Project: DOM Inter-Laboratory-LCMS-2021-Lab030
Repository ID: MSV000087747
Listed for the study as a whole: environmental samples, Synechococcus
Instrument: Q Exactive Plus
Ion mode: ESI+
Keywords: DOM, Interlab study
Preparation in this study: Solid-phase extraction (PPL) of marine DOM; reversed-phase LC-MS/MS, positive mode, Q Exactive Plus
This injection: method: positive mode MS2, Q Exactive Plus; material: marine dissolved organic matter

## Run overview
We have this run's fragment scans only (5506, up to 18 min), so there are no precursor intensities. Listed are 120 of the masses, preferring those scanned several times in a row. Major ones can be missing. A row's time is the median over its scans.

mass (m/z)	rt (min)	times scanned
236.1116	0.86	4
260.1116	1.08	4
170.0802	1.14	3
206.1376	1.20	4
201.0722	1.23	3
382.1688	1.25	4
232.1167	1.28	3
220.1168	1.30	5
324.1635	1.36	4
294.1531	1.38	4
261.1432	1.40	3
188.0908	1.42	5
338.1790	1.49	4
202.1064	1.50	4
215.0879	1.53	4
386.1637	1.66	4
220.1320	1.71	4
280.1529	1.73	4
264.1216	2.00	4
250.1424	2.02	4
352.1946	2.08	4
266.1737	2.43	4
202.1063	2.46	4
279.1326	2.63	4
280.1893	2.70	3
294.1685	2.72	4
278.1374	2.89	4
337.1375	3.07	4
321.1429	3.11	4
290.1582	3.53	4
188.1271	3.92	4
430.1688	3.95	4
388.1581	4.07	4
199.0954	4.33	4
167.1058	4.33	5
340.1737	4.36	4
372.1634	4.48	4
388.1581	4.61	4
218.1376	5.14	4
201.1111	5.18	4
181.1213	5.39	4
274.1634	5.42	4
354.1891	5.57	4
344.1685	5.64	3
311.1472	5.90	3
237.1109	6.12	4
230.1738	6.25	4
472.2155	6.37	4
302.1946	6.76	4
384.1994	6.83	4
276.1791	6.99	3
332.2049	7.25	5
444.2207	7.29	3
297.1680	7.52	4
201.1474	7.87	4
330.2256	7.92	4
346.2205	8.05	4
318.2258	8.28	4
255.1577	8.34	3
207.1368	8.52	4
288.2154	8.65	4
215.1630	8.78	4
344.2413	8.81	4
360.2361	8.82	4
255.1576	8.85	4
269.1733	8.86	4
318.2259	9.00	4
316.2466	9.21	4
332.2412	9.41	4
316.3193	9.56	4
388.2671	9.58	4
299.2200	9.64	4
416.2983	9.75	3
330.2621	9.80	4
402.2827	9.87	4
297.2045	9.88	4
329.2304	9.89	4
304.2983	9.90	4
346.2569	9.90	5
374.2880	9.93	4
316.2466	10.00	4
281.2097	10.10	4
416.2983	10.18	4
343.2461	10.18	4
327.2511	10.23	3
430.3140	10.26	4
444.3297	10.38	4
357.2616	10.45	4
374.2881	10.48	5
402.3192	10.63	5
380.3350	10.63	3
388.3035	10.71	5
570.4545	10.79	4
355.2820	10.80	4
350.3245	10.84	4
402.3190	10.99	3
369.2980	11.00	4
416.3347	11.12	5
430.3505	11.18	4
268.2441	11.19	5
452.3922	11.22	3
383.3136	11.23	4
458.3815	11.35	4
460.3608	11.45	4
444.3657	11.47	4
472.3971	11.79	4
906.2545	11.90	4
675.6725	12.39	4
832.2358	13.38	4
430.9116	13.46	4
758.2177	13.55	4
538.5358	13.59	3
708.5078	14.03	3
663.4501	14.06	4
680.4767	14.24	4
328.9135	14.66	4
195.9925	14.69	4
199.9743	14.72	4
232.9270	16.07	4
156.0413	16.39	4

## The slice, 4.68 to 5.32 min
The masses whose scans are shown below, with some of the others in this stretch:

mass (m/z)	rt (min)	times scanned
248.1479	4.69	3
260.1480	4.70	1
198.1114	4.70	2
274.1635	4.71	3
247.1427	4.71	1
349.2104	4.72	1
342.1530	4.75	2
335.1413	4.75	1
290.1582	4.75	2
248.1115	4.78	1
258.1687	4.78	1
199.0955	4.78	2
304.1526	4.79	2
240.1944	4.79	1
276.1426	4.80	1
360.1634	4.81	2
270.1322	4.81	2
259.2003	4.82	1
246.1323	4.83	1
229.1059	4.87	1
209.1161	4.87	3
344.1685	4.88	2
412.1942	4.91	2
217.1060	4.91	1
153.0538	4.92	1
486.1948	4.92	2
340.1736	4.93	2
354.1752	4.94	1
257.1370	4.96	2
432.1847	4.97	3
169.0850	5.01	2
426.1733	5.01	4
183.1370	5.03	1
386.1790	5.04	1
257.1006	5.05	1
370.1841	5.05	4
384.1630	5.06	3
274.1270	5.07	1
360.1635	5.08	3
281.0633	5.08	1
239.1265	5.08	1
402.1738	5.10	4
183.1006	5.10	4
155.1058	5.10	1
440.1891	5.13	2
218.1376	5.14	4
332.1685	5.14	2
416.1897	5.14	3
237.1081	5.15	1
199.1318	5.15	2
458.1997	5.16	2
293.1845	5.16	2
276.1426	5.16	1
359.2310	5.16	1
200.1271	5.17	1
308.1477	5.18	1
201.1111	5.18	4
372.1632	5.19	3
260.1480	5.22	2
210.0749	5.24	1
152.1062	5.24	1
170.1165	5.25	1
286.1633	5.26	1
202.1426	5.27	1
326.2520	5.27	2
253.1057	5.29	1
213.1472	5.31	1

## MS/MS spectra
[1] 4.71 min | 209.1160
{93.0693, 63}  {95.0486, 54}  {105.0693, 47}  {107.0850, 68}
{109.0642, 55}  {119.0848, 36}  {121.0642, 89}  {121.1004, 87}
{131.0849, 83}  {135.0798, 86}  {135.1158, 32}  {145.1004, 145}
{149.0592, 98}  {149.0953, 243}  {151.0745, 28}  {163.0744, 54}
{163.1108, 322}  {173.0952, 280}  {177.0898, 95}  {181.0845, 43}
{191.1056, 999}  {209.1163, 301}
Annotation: The ion is C12H17O3+. Estimated probability 1.00.
Fragment ions: 93.0693 = C7H9+; 95.0486 = C6H7O+; 105.0693 = C8H9+; 107.0850 = C8H11+; 109.0642 = C7H9O+; 121.0642 = C8H9O+ (loss of C4H8O2); 121.1004 = C9H13+ (loss of C3H4O3); 131.0849 = C10H11+ (loss of C2H6O3); 135.0798 = C9H11O+ (loss of C3H6O2); 145.1004 = C11H13+ (loss of CH2O2 + H2O); 149.0592 = C9H9O2+ (loss of C3H8O); 149.0953 = C10H13O+ (loss of C2H4O2); 163.0744 = C10H11O2+ (loss of C2H6O); 163.1108 = C11H15O+ (loss of CH2O2); 173.0952 = C12H13O+ (loss of 2 H2O); 177.0898 = C11H13O2+ (loss of CH4O); 181.0845 = C10H13O3+ (loss of C2H4); 191.1056 = C12H15O2+ (loss of H2O); 209.1163 = precursor

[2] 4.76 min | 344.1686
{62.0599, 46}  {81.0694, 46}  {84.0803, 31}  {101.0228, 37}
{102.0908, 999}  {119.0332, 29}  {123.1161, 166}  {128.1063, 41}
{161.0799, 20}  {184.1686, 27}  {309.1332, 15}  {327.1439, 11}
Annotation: Best ion formula, uncertain: C16H26NO7+. Estimated probability 0.56.
Fragment ions: 81.0694 = C6H9+; 123.1161 = C9H15+

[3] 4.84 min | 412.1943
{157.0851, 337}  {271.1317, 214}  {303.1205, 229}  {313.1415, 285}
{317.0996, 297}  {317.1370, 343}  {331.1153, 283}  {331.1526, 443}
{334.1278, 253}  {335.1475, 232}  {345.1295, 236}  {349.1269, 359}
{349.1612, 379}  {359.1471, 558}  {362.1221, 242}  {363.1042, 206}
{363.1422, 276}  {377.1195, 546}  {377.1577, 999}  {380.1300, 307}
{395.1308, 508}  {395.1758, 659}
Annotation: Likely formula C20H26O8 ([M+NH4]+, ion C20H30NO8+). Estimated probability 0.97.
Fragment ions: 157.0851 = C8H13O3+; 271.1317 = C17H19O3+; 303.1205 = C17H19O5+; 313.1415 = C19H21O4+; 317.0996 = C17H17O6+; 317.1370 = C18H21O5+; 331.1153 = C18H19O6+; 331.1526 = C19H23O5+; 335.1475 = C18H23O6+ (loss of C2H7NO2); 349.1269 = C18H21O7+; 359.1471 = C20H23O6+ (loss of 2 H2O + NH3); 363.1422 = C19H23O7+; 377.1577 = C20H25O7+ (loss of H2O + NH3)

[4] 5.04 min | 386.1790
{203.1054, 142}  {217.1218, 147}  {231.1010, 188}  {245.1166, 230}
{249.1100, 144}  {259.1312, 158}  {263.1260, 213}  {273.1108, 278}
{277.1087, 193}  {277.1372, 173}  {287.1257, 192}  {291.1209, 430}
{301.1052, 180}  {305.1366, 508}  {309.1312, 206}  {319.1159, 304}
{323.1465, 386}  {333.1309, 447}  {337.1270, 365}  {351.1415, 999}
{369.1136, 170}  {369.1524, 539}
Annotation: Likely formula C18H24O8 ([M+NH4]+, ion C18H28NO8+). Estimated probability 0.99.
Fragment ions: 203.1054 = C13H15O2+; 217.1218 = C14H17O2+; 245.1166 = C15H17O3+; 249.1100 = C14H17O4+; 259.1312 = C16H19O3+; 263.1260 = C15H19O4+; 273.1108 = C16H17O4+; 287.1257 = C17H19O4+; 291.1209 = C16H19O5+; 301.1052 = C17H17O5+; 305.1366 = C17H21O5+; 309.1312 = C16H21O6+ (loss of C2H7NO2); 319.1159 = C17H19O6+; 323.1465 = C17H23O6+ (loss of CH5NO2); 333.1309 = C18H21O6+ (loss of 2 H2O + NH3); 337.1270 = C17H21O7+; 351.1415 = C18H23O7+ (loss of H2O + NH3); 369.1524 = C18H25O8+ (loss of NH3)

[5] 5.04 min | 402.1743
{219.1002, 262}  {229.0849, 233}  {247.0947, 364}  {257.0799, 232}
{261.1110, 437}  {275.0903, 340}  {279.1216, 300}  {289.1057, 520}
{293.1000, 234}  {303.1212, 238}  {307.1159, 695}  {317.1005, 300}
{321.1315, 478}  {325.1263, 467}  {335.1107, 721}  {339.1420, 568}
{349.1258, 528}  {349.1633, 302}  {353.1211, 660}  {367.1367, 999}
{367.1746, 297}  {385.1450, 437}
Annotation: Likely formula C18H24O9 ([M+NH4]+, ion C18H28NO9+). Estimated probability 0.96.
Fragment ions: 219.1002 = C13H15O3+; 257.0799 = C15H13O4+; 261.1110 = C15H17O4+; 275.0903 = C15H15O5+; 279.1216 = C15H19O5+; 289.1057 = C16H17O5+; 293.1000 = C15H17O6+; 303.1212 = C17H19O5+; 307.1159 = C16H19O6+; 317.1005 = C17H17O6+; 321.1315 = C17H21O6+; 325.1263 = C16H21O7+ (loss of C2H7NO2); 335.1107 = C17H19O7+; 339.1420 = C17H23O7+ (loss of CH5NO2); 349.1258 = C18H21O7+ (loss of 2 H2O + NH3); 353.1211 = C17H21O8+; 367.1367 = C18H23O8+ (loss of H2O + NH3)

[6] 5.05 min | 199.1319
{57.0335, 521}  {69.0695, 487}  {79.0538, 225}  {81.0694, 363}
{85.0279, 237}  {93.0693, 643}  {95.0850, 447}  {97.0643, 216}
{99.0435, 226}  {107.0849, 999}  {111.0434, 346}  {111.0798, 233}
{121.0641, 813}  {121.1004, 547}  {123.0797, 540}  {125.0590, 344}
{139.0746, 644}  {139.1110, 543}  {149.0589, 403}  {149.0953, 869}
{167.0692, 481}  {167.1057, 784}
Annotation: The ion is C11H19O3+. Estimated probability 1.00.
Fragment ions: 57.0335 = C3H5O+; 69.0695 = C5H9+; 79.0538 = C6H7+; 81.0694 = C6H9+; 85.0279 = C4H5O2+; 93.0693 = C7H9+; 95.0850 = C7H11+; 97.0643 = C6H9O+; 99.0435 = C5H7O2+; 107.0849 = C8H11+ (loss of C3H8O3); 111.0434 = C6H7O2+ (loss of C5H12O); 111.0798 = C7H11O+ (loss of C4H8O2); 121.0641 = C8H9O+; 121.1004 = C9H13+ (loss of C2H6O3); 123.0797 = C8H11O+ (loss of C3H8O2); 125.0590 = C7H9O2+ (loss of C4H10O); 139.0746 = C8H11O2+ (loss of C3H8O); 139.1110 = C9H15O+ (loss of C2H4O2); 149.0953 = C10H13O+; 167.1057 = C10H15O2+ (loss of CH4O)

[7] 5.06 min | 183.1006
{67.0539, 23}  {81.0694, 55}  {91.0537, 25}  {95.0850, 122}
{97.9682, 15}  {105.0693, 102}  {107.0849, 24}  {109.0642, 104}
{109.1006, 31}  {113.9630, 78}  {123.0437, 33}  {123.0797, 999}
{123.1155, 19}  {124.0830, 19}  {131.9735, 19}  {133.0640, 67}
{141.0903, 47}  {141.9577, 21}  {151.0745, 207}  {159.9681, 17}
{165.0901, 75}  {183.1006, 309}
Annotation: The ion is C10H15O3+. Estimated probability 0.98.
Fragment ions: 81.0694 = C6H9+; 95.0850 = C7H11+ (loss of C3H4O3); 105.0693 = C8H9+ (loss of C2H6O3); 109.0642 = C7H9O+ (loss of C3H6O2); 123.0797 = C8H11O+ (loss of C2H4O2); 133.0640 = C9H9O+; 141.0903 = C8H13O2+ (loss of C2H2O); 151.0745 = C9H11O2+ (loss of CH4O); 165.0901 = C10H13O2+ (loss of H2O); 183.1006 = precursor

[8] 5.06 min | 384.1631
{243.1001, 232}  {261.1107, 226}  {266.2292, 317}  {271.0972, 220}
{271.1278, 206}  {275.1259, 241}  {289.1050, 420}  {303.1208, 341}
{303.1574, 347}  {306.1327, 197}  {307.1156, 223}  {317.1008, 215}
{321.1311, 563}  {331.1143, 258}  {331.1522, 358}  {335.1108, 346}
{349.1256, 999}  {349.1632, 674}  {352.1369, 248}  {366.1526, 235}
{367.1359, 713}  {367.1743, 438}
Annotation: The ion is C18H26NO8+. Estimated probability 1.00.
Fragment ions: 243.1001 = C15H15O3+; 261.1107 = C15H17O4+; 275.1259 = C16H19O4+; 289.1050 = C16H17O5+; 303.1208 = C17H19O5+; 306.1327 = C16H20NO5+ (loss of C2H6O3); 307.1156 = C16H19O6+ (loss of C2H7NO2); 317.1008 = C17H17O6+; 321.1311 = C17H21O6+ (loss of CH5NO2); 335.1108 = C17H19O7+; 349.1256 = C18H21O7+ (loss of H2O + NH3); 352.1369 = C17H22NO7+ (loss of CH4O); 366.1526 = C18H24NO7+ (loss of H2O); 367.1359 = C18H23O8+ (loss of NH3)

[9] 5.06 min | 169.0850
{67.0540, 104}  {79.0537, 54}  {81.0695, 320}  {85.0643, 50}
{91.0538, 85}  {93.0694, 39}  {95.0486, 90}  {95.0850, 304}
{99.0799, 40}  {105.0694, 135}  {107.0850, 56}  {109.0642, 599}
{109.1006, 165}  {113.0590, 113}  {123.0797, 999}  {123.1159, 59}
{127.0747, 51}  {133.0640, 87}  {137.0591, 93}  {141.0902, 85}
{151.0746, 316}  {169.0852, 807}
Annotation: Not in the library, but it fragments like Hydroxyphenyllactic acid (O=C(O)C(O)Cc1ccc(O)cc1) offset by -13.9793 = +H2 -O. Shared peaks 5, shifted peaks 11. So [M+H]+ of C9H12O3. The scaffold is a hypothesis.
Fragment ions: 67.0540 = C5H7+; 79.0537 = C6H7+ (loss of C3H6O3); 81.0695 = C6H9+ (loss of C3H4O3); 91.0538 = C7H7+ (loss of C2H6O3); 93.0694 = C7H9+ (loss of C2H4O3); 95.0486 = C6H7O+ (loss of C3H6O2); 95.0850 = C7H11+ (loss of C2H2O3); 99.0799 = C6H11O+ (loss of C3H2O2); 105.0694 = C8H9+ (loss of CH2O2 + H2O); 109.0642 = C7H9O+ (loss of C2H4O2); 113.0590 = C6H9O2+ (loss of C3H4O); 123.0797 = C8H11O+ (loss of CH2O2); 133.0640 = C9H9O+ (loss of 2 H2O); 137.0591 = C8H9O2+ (loss of CH4O); 151.0746 = C9H11O2+ (loss of H2O); 169.0852 = precursor

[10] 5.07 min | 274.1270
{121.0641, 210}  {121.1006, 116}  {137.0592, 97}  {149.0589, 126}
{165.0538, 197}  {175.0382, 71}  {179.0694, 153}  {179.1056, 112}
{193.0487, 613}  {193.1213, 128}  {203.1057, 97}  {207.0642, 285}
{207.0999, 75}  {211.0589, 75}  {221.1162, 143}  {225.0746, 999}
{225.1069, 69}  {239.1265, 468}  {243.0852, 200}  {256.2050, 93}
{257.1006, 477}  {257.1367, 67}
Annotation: The ion is C12H20NO6+. Estimated probability 1.00.
Fragment ions: 121.0641 = C8H9O+; 121.1006 = C9H13+; 137.0592 = C8H9O2+; 149.0589 = C9H9O2+; 165.0538 = C9H9O3+; 175.0382 = C10H7O3+; 179.0694 = C10H11O3+; 179.1056 = C11H15O2+ (loss of CH5NO4); 193.0487 = C10H9O4+; 207.0642 = C11H11O4+; 211.0589 = C10H11O5+; 225.0746 = C11H13O5+; 243.0852 = C11H15O6+ (loss of CH5N); 257.1006 = C12H17O6+ (loss of NH3)

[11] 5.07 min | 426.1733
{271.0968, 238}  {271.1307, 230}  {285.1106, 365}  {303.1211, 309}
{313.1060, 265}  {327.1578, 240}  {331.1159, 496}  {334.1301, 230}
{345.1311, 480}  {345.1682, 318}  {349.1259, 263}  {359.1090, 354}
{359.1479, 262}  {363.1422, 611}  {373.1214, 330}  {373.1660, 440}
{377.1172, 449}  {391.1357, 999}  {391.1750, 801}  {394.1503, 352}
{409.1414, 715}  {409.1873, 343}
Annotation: Likely formula C20H24O9 ([M+NH4]+, ion C20H28NO9+). Estimated probability 0.95.
Fragment ions: 271.1307 = C17H19O3+; 285.1106 = C17H17O4+; 303.1211 = C17H19O5+; 313.1060 = C18H17O5+; 331.1159 = C18H19O6+; 345.1311 = C19H21O6+; 349.1259 = C18H21O7+ (loss of C2H7NO2); 363.1422 = C19H23O7+ (loss of CH5NO2); 391.1357 = C20H23O8+ (loss of H2O + NH3)

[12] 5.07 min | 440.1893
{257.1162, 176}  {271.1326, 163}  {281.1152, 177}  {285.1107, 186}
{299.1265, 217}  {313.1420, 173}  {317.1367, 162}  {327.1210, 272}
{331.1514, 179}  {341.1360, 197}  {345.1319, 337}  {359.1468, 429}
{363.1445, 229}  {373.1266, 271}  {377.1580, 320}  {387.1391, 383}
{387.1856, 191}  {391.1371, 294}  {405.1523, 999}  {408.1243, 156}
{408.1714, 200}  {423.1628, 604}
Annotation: Likely formula C21H26O9 ([M+NH4]+, ion C21H30NO9+). Estimated probability 0.91.
Fragment ions: 257.1162 = C16H17O3+; 281.1152 = C18H17O3+; 299.1265 = C18H19O4+; 313.1420 = C19H21O4+; 317.1367 = C18H21O5+; 327.1210 = C19H19O5+; 331.1514 = C19H23O5+; 341.1360 = C20H21O5+; 345.1319 = C19H21O6+; 359.1468 = C20H23O6+; 373.1266 = C20H21O7+; 377.1580 = C20H25O7+ (loss of CH5NO2); 387.1856 = C18H29NO8+•; 391.1371 = C20H23O8+; 405.1523 = C21H25O8+ (loss of H2O + NH3); 423.1628 = C21H27O9+ (loss of NH3)

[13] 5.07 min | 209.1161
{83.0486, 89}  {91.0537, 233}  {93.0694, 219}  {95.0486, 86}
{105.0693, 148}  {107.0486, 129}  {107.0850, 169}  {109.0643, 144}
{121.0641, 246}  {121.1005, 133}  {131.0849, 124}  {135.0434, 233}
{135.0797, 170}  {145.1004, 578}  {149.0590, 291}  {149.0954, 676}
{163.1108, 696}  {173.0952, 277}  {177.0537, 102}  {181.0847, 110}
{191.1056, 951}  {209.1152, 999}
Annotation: The ion is C12H17O3+. Estimated probability 1.00.
Fragment ions: 83.0486 = C5H7O+; 91.0537 = C7H7+; 93.0694 = C7H9+; 95.0486 = C6H7O+; 105.0693 = C8H9+; 107.0486 = C7H7O+; 107.0850 = C8H11+; 109.0643 = C7H9O+; 121.0641 = C8H9O+ (loss of C4H8O2); 121.1005 = C9H13+ (loss of C3H4O3); 131.0849 = C10H11+ (loss of C2H6O3); 135.0434 = C8H7O2+ (loss of C4H10O); 135.0797 = C9H11O+ (loss of C3H6O2); 145.1004 = C11H13+ (loss of CH2O2 + H2O); 149.0590 = C9H9O2+ (loss of C3H8O); 149.0954 = C10H13O+ (loss of C2H4O2); 163.1108 = C11H15O+ (loss of CH2O2); 173.0952 = C12H13O+ (loss of 2 H2O); 181.0847 = C10H13O3+ (loss of C2H4); 191.1056 = C12H15O2+ (loss of H2O); 209.1152 = precursor

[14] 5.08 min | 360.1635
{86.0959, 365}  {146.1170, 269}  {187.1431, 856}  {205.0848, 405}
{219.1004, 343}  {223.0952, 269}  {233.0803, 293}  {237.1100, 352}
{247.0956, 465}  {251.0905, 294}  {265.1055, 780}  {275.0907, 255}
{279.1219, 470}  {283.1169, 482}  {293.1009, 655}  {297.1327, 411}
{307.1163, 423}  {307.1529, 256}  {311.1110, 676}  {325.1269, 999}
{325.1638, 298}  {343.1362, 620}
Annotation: The ion is C16H26NO8+. Estimated probability 0.99.
Fragment ions: 219.1004 = C13H15O3+; 223.0952 = C12H15O4+; 233.0803 = C13H13O4+; 237.1100 = C13H17O4+; 247.0956 = C14H15O4+; 251.0905 = C13H15O5+; 265.1055 = C14H17O5+; 275.0907 = C15H15O5+; 279.1219 = C15H19O5+; 283.1169 = C14H19O6+ (loss of C2H7NO2); 293.1009 = C15H17O6+; 307.1163 = C16H19O6+ (loss of 2 H2O + NH3); 311.1110 = C15H19O7+; 325.1269 = C16H21O7+ (loss of H2O + NH3); 343.1362 = C16H23O8+ (loss of NH3)

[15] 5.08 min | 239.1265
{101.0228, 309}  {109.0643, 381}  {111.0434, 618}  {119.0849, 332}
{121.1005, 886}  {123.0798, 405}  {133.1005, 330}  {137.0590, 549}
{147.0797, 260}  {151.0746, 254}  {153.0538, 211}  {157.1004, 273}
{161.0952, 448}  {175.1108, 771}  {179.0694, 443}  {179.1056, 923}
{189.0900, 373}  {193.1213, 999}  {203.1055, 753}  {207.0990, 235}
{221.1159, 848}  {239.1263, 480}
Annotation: The ion is C13H19O4+. Estimated probability 1.00.
Fragment ions: 101.0228 = C4H5O3+; 109.0643 = C7H9O+; 111.0434 = C6H7O2+; 119.0849 = C9H11+; 121.1005 = C9H13+; 123.0798 = C8H11O+; 133.1005 = C10H13+; 137.0590 = C8H9O2+; 147.0797 = C10H11O+ (loss of C3H8O3); 151.0746 = C9H11O2+ (loss of C4H8O2); 153.0538 = C8H9O3+ (loss of C5H10O); 157.1004 = C12H13+; 161.0952 = C11H13O+ (loss of C2H6O3); 175.1108 = C12H15O+ (loss of CH2O2 + H2O); 179.0694 = C10H11O3+ (loss of C3H8O); 179.1056 = C11H15O2+ (loss of C2H4O2); 189.0900 = C12H13O2+; 193.1213 = C12H17O2+ (loss of CH2O2); 203.1055 = C13H15O2+ (loss of 2 H2O); 221.1159 = C13H17O3+ (loss of H2O); 239.1263 = precursor

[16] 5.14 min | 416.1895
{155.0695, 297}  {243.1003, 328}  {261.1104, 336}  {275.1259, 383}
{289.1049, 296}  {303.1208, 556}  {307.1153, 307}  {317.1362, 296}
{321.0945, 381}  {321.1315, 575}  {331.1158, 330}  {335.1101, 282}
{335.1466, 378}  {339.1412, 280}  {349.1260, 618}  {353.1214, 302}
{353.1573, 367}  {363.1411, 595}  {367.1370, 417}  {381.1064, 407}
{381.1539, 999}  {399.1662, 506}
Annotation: Likely formula C19H26O9 ([M+NH4]+, ion C19H30NO9+). Estimated probability 0.95.
Fragment ions: 155.0695 = C8H11O3+; 275.1259 = C16H19O4+; 289.1049 = C16H17O5+; 303.1208 = C17H19O5+; 307.1153 = C16H19O6+; 317.1362 = C18H21O5+; 321.0945 = C16H17O7+; 321.1315 = C17H21O6+; 331.1158 = C18H19O6+; 335.1101 = C17H19O7+; 335.1466 = C18H23O6+; 339.1412 = C17H23O7+ (loss of C2H7NO2); 349.1260 = C18H21O7+; 353.1214 = C17H21O8+; 353.1573 = C18H25O7+ (loss of CH5NO2); 363.1411 = C19H23O7+ (loss of 2 H2O + NH3); 367.1370 = C18H23O8+

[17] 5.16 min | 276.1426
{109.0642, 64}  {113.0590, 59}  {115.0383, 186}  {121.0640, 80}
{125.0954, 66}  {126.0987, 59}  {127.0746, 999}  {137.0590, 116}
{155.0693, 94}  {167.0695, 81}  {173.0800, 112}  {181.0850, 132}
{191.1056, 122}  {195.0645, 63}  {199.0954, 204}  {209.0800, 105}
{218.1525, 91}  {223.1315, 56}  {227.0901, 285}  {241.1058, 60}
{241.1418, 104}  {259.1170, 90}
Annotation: The ion is C12H22NO6+. Estimated probability 0.99.
Fragment ions: 109.0642 = C7H9O+; 113.0590 = C6H9O2+; 115.0383 = C5H7O3+; 121.0640 = C8H9O+; 125.0954 = C8H13O+; 127.0746 = C7H11O2+; 137.0590 = C8H9O2+; 155.0693 = C8H11O3+; 167.0695 = C9H11O3+; 173.0800 = C8H13O4+; 181.0850 = C10H13O3+; 195.0645 = C10H11O4+; 199.0954 = C10H15O4+ (loss of C2H7NO2); 209.0800 = C11H13O4+; 227.0901 = C11H15O5+; 241.1058 = C12H17O5+ (loss of H2O + NH3); 259.1170 = C12H19O6+ (loss of NH3)

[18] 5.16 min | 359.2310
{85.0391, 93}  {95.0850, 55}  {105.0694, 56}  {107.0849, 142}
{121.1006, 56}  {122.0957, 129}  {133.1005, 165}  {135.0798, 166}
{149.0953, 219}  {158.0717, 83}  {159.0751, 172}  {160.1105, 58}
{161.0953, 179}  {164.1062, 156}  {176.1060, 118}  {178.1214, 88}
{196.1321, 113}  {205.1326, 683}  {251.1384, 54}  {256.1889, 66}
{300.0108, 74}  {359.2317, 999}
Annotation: The ion is C21H31N2O3+. Estimated probability 0.93.
Fragment ions: 85.0391 = C3H5N2O+; 95.0850 = C7H11+; 105.0694 = C8H9+; 107.0849 = C8H11+; 121.1006 = C9H13+; 122.0957 = C8H12N+; 133.1005 = C10H13+; 135.0798 = C9H11O+; 149.0953 = C10H13O+; 158.0717 = C11H10O+•; 159.0751 = C6H11N2O3+; 160.1105 = C11H14N+; 161.0953 = C11H13O+; 164.1062 = C10H14NO+; 176.1060 = C11H14NO+; 178.1214 = C11H16NO+; 196.1321 = C11H18NO2+; 205.1326 = C12H17N2O+; 251.1384 = C13H19N2O3+; 256.1889 = C14H26NO3+; 359.2317 = precursor

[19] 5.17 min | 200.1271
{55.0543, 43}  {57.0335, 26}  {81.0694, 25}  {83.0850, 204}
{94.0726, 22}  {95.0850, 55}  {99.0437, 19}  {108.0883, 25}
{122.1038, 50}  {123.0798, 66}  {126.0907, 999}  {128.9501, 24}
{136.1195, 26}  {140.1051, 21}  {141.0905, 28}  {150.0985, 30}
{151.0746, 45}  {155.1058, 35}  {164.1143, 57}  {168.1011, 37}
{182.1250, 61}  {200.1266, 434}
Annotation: Likely formula C10H17NO3 ([M+H]+, ion C10H18NO3+). Estimated probability 0.90.
Fragment ions: 55.0543 = C4H7+; 83.0850 = C6H11+; 95.0850 = C7H11+; 123.0798 = C8H11O+ (loss of C2H7NO2); 126.0907 = C7H12NO+ (loss of C3H6O2); 151.0746 = C9H11O2+; 200.1266 = precursor

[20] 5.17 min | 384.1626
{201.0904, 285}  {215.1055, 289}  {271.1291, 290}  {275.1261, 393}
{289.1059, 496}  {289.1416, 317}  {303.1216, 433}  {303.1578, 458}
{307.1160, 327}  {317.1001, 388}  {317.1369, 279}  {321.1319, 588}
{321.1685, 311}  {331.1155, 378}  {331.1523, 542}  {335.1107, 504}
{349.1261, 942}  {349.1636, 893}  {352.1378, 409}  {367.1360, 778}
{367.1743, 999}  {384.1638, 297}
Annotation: The ion is C18H26NO8+. Estimated probability 0.99.
Fragment ions: 201.0904 = C13H13O2+; 215.1055 = C14H15O2+; 275.1261 = C16H19O4+; 289.1059 = C16H17O5+; 289.1416 = C17H21O4+ (loss of CH5NO4); 303.1216 = C17H19O5+; 307.1160 = C16H19O6+ (loss of C2H7NO2); 317.1001 = C17H17O6+; 321.1319 = C17H21O6+ (loss of CH5NO2); 331.1155 = C18H19O6+ (loss of 2 H2O + NH3); 335.1107 = C17H19O7+; 349.1261 = C18H21O7+ (loss of H2O + NH3); 352.1378 = C17H22NO7+ (loss of CH4O); 367.1360 = C18H23O8+ (loss of NH3); 384.1638 = precursor

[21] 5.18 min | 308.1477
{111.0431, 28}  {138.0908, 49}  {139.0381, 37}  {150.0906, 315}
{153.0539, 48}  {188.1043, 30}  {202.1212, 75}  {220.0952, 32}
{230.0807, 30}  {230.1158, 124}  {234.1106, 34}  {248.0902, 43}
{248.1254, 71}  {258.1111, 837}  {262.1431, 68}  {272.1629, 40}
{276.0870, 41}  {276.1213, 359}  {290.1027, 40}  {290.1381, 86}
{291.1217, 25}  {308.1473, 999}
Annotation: Likely formula C16H21NO5 ([M+H]+, ion C16H22NO5+). Estimated probability 0.90.
Fragment ions: 138.0908 = C8H12NO+; 139.0381 = C7H7O3+; 150.0906 = C9H12NO+; 153.0539 = C8H9O3+; 202.1212 = C13H16NO+; 230.1158 = C14H16NO2+ (loss of C2H6O3); 234.1106 = C13H16NO3+ (loss of C3H6O2); 248.0902 = C13H14NO4+ (loss of C3H8O); 258.1111 = C15H16NO3+; 262.1431 = C15H20NO3+ (loss of CH2O2); 276.1213 = C15H18NO4+ (loss of CH4O); 308.1473 = precursor

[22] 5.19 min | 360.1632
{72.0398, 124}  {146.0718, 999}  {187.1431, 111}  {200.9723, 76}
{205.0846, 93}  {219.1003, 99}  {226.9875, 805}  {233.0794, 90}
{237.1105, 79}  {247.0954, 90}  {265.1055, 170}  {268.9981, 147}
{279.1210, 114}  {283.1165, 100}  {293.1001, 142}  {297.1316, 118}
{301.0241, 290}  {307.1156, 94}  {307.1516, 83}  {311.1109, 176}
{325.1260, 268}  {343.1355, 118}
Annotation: Likely formula C16H22O8 ([M+NH4]+, ion C16H26NO8+). Estimated probability 0.97.
Fragment ions: 146.0718 = C10H10O+•; 219.1003 = C13H15O3+; 233.0794 = C13H13O4+; 237.1105 = C13H17O4+; 247.0954 = C14H15O4+; 265.1055 = C14H17O5+; 279.1210 = C15H19O5+; 283.1165 = C14H19O6+ (loss of C2H7NO2); 293.1001 = C15H17O6+; 297.1316 = C15H21O6+ (loss of CH5NO2); 307.1156 = C16H19O6+ (loss of 2 H2O + NH3); 311.1109 = C15H19O7+; 325.1260 = C16H21O7+ (loss of H2O + NH3)

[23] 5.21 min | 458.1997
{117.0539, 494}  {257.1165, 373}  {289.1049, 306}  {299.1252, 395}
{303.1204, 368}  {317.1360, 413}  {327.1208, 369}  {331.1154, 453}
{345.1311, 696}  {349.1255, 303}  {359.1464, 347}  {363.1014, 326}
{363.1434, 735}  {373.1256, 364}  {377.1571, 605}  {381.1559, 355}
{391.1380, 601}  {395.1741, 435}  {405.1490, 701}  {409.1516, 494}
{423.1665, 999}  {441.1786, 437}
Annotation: The ion is C21H32NO10+.

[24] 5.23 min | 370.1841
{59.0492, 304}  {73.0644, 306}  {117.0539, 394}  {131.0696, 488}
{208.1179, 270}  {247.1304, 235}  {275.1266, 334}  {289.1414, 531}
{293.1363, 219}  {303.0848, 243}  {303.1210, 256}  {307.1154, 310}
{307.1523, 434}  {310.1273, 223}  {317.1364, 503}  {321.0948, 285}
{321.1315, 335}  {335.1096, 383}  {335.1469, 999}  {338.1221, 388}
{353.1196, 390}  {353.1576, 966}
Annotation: The ion is C18H28NO7+. A better scan would help confirm this. Estimated probability 0.98.
Fragment ions: 59.0492 = C3H7O+; 73.0644 = C4H9O+; 117.0539 = C5H9O3+; 131.0696 = C6H11O3+; 275.1266 = C16H19O4+; 289.1414 = C17H21O4+; 293.1363 = C16H21O5+ (loss of C2H7NO2); 303.1210 = C17H19O5+; 307.1154 = C16H19O6+; 307.1523 = C17H23O5+ (loss of CH5NO2); 310.1273 = C15H20NO6+ (loss of C3H8O); 317.1364 = C18H21O5+ (loss of 2 H2O + NH3); 321.1315 = C17H21O6+; 335.1469 = C18H23O6+ (loss of H2O + NH3); 353.1576 = C18H25O7+ (loss of NH3)

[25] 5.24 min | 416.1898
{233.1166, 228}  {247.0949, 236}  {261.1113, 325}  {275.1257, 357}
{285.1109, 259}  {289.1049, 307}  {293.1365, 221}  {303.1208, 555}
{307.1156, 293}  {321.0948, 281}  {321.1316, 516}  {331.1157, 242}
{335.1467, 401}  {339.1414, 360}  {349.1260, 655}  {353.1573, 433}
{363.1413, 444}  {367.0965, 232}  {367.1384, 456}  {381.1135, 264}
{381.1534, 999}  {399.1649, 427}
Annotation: Likely formula C19H26O9 ([M+NH4]+, ion C19H30NO9+). Estimated probability 0.97.
Fragment ions: 233.1166 = C14H17O3+; 275.1257 = C16H19O4+; 285.1109 = C17H17O4+; 289.1049 = C16H17O5+; 293.1365 = C16H21O5+; 303.1208 = C17H19O5+; 307.1156 = C16H19O6+; 321.0948 = C16H17O7+; 321.1316 = C17H21O6+; 331.1157 = C18H19O6+; 335.1467 = C18H23O6+; 339.1414 = C17H23O7+ (loss of C2H7NO2); 349.1260 = C18H21O7+; 353.1573 = C18H25O7+ (loss of CH5NO2); 363.1413 = C19H23O7+ (loss of 2 H2O + NH3)

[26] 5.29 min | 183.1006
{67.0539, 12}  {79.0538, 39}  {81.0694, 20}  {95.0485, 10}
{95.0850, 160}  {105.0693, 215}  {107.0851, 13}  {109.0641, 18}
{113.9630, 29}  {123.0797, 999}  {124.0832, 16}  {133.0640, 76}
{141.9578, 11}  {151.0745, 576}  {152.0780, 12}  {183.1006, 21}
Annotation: Likely formula C10H14O3 ([M+H]+, ion C10H15O3+). Estimated probability 0.75.
Fragment ions: 95.0850 = C7H11+ (loss of C3H4O3); 105.0693 = C8H9+ (loss of C2H6O3); 123.0797 = C8H11O+ (loss of C2H4O2); 133.0640 = C9H9O+; 151.0745 = C9H11O2+ (loss of CH4O); 183.1006 = precursor

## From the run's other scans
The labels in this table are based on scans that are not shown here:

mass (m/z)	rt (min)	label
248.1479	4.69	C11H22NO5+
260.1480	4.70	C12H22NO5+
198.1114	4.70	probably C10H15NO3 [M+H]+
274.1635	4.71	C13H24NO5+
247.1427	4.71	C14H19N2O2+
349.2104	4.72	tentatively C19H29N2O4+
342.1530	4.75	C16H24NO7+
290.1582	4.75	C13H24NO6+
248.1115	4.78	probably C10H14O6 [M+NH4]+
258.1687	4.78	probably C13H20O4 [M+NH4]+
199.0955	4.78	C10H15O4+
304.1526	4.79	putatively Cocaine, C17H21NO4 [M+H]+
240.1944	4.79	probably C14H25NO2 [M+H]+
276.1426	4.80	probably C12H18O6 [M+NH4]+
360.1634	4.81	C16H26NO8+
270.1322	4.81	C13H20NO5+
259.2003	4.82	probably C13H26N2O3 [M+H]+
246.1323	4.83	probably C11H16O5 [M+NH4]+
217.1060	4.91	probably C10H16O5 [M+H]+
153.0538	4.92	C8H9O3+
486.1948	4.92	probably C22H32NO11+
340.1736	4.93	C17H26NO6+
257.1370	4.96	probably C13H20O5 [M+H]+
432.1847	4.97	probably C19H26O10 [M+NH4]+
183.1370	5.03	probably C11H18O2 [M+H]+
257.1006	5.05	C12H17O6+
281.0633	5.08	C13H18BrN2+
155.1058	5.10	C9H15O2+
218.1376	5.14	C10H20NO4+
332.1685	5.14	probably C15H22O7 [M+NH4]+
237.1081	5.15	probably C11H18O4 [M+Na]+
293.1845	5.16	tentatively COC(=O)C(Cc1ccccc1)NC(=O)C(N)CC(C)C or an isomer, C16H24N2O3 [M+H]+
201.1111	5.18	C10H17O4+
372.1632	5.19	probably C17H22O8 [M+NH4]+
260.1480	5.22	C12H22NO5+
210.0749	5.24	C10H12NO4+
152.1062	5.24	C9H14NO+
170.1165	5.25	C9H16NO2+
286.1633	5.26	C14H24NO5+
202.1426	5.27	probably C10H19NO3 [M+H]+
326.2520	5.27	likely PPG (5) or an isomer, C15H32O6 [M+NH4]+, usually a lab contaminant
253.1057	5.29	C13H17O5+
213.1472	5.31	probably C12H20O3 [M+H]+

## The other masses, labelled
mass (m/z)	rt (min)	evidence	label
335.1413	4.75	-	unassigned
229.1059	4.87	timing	probably [M+H]+ of the molecule that gives 246.1323 (C11H16O5)
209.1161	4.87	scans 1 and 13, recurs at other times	C12H17O3+ (perhaps background, or a peak's tail)
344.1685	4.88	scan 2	tentatively C16H26NO7+
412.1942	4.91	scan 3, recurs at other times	probably C20H26O8 [M+NH4]+ (perhaps background, or a peak's tail)
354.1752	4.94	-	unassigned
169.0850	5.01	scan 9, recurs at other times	probably C9H12O3 [M+H]+ (perhaps background, or a peak's tail)
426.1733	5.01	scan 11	probably C20H24O9 [M+NH4]+
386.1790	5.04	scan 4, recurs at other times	probably C18H24O8 [M+NH4]+ (perhaps background, or a peak's tail)
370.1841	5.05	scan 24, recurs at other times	probably C18H28NO7+ (perhaps background, or a peak's tail)
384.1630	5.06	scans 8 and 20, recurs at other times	C18H26NO8+ (perhaps background, or a peak's tail)
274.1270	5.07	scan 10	C12H20NO6+
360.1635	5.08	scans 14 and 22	probably C16H22O8 [M+NH4]+
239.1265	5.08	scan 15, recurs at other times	C13H19O4+ (perhaps background, or a peak's tail)
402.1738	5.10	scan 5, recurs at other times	probably C18H24O9 [M+NH4]+ (perhaps background, or a peak's tail)
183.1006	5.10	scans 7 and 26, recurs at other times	probably C10H14O3 [M+H]+ (perhaps background, or a peak's tail)
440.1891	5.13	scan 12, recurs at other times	probably C21H26O9 [M+NH4]+ (perhaps background, or a peak's tail)
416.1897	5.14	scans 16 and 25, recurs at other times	probably C19H26O9 [M+NH4]+ (perhaps background, or a peak's tail)
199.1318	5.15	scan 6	C11H19O3+
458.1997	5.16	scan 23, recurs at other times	probably C21H32NO10+ (perhaps background, or a peak's tail)
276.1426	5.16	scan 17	C12H22NO6+
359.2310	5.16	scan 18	C21H31N2O3+
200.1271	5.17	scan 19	probably C10H17NO3 [M+H]+
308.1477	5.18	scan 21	probably C16H21NO5 [M+H]+

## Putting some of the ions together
- At 4.83 min, 2 masses probably come from one molecule, C11H16O5: 246.1323 [M+NH4]+ and 229.1059 [M+H]+.